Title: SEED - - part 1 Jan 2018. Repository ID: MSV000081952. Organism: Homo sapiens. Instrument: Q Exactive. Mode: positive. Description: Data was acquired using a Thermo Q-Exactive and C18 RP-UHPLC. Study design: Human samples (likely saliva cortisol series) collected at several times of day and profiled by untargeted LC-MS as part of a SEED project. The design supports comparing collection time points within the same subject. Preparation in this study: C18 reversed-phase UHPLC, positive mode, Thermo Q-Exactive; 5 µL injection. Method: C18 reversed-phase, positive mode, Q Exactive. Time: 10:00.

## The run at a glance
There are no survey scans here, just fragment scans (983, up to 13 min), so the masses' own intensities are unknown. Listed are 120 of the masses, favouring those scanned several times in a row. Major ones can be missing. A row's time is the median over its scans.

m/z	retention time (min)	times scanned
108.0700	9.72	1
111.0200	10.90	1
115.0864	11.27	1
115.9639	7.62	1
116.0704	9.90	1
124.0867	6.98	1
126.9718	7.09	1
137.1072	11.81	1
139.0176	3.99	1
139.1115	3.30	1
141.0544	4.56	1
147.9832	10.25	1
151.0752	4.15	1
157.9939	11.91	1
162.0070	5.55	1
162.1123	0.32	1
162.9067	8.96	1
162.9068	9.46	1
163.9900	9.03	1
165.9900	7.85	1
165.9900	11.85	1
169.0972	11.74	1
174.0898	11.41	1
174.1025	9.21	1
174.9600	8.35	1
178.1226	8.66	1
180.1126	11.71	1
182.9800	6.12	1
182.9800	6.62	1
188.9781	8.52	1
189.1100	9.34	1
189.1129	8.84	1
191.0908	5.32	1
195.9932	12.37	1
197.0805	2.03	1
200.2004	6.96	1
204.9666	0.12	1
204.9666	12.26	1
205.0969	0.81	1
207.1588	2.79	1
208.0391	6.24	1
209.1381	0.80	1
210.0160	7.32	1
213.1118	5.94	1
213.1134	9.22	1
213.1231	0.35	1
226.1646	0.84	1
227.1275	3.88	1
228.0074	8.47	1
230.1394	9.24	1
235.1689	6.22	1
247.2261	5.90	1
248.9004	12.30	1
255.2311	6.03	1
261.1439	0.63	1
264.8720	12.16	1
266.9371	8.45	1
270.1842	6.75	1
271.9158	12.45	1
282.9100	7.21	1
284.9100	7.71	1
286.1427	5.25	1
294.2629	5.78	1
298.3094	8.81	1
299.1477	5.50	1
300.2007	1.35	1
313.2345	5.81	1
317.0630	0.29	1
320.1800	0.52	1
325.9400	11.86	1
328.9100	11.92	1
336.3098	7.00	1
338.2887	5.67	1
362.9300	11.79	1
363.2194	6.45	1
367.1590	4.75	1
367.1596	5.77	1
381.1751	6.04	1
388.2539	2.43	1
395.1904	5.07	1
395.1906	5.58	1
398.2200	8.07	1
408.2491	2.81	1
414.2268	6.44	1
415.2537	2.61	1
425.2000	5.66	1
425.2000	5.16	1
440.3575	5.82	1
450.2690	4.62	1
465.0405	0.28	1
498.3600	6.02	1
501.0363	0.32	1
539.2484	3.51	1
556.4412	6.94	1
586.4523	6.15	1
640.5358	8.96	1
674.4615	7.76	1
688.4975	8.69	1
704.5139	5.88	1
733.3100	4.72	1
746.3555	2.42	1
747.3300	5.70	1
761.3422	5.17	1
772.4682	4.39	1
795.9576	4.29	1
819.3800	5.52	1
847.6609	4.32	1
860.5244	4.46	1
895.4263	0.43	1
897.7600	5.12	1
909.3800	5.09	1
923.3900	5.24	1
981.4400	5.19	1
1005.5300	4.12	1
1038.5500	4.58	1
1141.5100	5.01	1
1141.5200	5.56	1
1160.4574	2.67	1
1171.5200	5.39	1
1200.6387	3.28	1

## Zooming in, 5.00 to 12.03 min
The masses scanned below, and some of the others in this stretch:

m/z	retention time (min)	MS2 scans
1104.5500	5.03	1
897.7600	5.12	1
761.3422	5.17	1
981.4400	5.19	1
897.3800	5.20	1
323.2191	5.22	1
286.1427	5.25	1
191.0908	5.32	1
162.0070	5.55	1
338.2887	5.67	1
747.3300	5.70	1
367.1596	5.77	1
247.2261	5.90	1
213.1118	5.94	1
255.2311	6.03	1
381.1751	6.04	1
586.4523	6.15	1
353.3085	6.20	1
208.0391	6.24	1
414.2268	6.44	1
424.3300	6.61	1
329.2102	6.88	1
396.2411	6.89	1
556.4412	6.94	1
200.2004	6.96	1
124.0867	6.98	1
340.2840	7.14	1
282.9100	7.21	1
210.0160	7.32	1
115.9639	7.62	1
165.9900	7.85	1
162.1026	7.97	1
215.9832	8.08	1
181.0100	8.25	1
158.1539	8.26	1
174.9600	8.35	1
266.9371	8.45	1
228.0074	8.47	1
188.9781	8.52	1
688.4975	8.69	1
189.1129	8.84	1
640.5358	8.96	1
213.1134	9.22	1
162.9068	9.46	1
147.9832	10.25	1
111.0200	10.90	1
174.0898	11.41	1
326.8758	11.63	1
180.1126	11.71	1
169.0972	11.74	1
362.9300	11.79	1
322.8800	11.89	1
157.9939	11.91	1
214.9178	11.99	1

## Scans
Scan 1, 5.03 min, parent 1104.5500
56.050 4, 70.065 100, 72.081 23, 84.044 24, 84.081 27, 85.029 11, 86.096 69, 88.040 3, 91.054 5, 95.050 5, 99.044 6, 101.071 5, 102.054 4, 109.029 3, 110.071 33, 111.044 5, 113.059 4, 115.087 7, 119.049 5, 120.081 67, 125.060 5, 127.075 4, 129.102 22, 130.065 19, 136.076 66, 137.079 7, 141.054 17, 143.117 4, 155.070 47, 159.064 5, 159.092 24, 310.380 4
By mass alone: 136.076 C8H10NO+, 120.081 C8H10N+, 110.071 C5H8N3+, 86.096 C5H12N+, 70.065 C4H8N+.

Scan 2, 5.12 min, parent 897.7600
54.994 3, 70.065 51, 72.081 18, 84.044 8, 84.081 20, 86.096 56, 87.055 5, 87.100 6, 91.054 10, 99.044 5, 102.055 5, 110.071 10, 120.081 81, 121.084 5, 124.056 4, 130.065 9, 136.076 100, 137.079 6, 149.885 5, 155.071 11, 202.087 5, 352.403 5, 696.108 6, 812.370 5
By mass alone: 136.076 C8H10NO+, 120.081 C8H10N+, 86.096 C5H12N+, 84.081 C5H10N+, 70.065 C4H8N+.

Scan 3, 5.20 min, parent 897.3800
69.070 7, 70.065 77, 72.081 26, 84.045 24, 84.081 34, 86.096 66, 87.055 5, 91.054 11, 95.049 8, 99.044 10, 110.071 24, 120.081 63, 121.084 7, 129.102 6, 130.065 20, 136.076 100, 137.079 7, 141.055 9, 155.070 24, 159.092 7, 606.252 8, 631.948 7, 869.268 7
By mass alone: 136.076 C8H10NO+, 120.081 C8H10N+, 86.096 C5H12N+, 84.081 C5H10N+, 70.065 C4H8N+.

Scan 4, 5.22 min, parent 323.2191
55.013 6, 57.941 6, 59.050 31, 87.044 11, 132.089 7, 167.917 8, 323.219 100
Tentative composition C17H32NaO4+. Another ion of the same compound would help confirm this.

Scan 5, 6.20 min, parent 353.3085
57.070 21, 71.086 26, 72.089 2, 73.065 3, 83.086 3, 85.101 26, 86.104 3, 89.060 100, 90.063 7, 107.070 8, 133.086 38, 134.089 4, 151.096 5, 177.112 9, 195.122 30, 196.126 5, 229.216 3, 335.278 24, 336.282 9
Likely formula C18H38O5 ([M+NH4]+, ion C18H42NO5+). The selected precursor is its M+1 isotope peak.

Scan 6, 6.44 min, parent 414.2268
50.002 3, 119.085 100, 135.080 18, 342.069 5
Fragments: 135.080 C9H11O+, 119.085 C9H11+. Tentative composition C24H32NO5+.

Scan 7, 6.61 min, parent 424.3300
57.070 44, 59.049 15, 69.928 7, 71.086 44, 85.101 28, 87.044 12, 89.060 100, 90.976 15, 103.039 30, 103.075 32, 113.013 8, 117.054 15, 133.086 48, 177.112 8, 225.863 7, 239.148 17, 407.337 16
By mass alone: 133.086 C6H13O3+, 103.075 C5H11O2+, 89.060 C4H9O2+, 71.086 C5H11+, 57.070 C4H9+.

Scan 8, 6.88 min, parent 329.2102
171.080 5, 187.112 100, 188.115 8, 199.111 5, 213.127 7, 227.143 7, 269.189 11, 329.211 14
Assigned ions: 269.189 C19H25O+, 227.143 C16H19O+, 187.112 C13H15O+. The ion is C21H29O3+.

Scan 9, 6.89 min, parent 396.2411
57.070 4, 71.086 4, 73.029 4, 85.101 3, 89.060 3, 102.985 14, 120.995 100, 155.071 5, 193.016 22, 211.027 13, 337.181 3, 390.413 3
Peaks explained: 193.016 C6H9O5S+, 120.995 C3H5O3S+, 102.985 C3H3O2S+. Likely formula C18H34O6S ([M+NH4]+, ion C18H38NO6S+). Likely class: Carboxylic acids and derivatives.
Chance of each structure for C18H34O6S [M+NH4]+:
- 0.17 CCCCCCCCCCCCOC(=O)CCS(=O)(=O)CCC(=O)O (in silico)
- 0.83 something else

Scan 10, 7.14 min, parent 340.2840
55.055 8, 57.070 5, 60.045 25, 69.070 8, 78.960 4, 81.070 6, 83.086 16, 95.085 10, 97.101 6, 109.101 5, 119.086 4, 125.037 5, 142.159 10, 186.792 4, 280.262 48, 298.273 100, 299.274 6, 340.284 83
Peaks explained: 298.273 C18H36NO2+, 280.262 C18H34NO+, 60.045 C2H6NO+. The ion is C20H38NO3+.

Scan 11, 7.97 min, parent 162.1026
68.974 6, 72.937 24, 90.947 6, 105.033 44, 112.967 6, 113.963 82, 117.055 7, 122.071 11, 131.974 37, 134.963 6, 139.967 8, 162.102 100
Tentative composition C9H12N3+. The call may need more than this one scan.

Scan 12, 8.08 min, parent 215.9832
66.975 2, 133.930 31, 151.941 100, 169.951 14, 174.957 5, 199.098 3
Likely inorganic or metal-containing ion.

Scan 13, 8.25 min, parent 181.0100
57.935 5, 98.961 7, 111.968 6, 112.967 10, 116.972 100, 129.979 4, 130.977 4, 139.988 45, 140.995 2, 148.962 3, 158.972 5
Likely inorganic or metal-containing ion.

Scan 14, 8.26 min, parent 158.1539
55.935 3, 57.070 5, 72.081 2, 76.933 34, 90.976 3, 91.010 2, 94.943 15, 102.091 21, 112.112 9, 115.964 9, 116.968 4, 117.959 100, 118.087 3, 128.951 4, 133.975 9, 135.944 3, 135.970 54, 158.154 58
Fragment formulas: 112.112 C7H14N+, 102.091 C5H12NO+, 57.070 C4H9+. Tentative composition C9H20NO+. Much of the strong signal is not assigned to this ion.

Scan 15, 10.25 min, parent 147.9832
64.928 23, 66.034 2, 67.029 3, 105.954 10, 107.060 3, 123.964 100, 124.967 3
Likely inorganic or metal-containing ion.

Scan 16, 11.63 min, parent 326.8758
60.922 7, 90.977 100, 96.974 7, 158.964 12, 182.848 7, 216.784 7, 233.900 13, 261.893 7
Likely salt cluster ion: C2H6O6Cl2Na4K+.

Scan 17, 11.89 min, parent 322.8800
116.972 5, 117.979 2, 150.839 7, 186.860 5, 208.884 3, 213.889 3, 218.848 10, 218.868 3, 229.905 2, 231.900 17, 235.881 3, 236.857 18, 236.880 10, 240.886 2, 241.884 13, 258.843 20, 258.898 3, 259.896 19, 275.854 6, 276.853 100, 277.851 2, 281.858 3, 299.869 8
Likely inorganic or metal-containing ion.

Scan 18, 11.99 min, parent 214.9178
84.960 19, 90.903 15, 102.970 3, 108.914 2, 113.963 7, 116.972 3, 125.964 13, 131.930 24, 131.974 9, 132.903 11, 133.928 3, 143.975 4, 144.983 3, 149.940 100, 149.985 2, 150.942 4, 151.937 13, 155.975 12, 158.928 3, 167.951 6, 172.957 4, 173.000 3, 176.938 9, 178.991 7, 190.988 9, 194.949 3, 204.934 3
Likely inorganic or metal-containing ion.

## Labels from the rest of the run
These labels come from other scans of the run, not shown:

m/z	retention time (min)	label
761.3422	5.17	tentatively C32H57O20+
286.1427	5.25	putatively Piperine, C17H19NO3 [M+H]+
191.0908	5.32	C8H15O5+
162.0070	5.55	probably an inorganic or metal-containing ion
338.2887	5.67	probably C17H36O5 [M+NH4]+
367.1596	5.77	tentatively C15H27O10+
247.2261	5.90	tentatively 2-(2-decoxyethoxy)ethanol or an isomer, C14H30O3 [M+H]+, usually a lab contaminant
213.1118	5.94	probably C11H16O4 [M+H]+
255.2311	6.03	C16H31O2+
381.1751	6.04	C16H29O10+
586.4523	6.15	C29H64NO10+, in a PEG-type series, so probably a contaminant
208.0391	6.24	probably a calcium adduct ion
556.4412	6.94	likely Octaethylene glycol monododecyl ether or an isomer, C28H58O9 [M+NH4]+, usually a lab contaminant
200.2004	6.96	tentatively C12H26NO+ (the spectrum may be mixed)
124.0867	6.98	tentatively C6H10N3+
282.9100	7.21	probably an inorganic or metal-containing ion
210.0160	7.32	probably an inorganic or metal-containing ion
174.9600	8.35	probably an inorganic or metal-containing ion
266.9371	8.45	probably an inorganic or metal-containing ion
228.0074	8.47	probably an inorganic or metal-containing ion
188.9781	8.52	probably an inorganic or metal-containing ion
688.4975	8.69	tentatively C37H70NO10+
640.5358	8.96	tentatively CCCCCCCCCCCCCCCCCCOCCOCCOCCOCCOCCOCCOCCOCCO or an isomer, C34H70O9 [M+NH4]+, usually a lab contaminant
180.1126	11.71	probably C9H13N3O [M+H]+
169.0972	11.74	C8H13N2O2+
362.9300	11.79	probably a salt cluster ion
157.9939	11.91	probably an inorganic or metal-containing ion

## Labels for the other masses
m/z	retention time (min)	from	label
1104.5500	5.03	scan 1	unknown
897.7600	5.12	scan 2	unknown
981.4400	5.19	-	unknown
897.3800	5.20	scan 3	unknown
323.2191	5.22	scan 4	tentatively C17H32NaO4+
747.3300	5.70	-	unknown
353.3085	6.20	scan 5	perhaps an isotope peak of C18H42NO5+
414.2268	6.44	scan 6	tentatively C24H32NO5+
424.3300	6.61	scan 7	unknown
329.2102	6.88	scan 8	C21H29O3+
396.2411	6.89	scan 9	probably C18H34O6S [M+NH4]+
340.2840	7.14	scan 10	C20H38NO3+
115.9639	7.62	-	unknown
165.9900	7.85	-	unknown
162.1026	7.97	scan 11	tentatively C9H12N3+
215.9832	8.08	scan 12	probably an inorganic or metal-containing ion
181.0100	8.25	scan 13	probably an inorganic or metal-containing ion
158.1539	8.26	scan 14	tentatively C9H20NO+ (the spectrum may be mixed)
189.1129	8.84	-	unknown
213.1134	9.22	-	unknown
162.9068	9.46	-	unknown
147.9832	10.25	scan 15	probably an inorganic or metal-containing ion
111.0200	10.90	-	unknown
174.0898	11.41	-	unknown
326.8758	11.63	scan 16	probably a salt cluster ion
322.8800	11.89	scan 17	probably an inorganic or metal-containing ion
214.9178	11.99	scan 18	probably an inorganic or metal-containing ion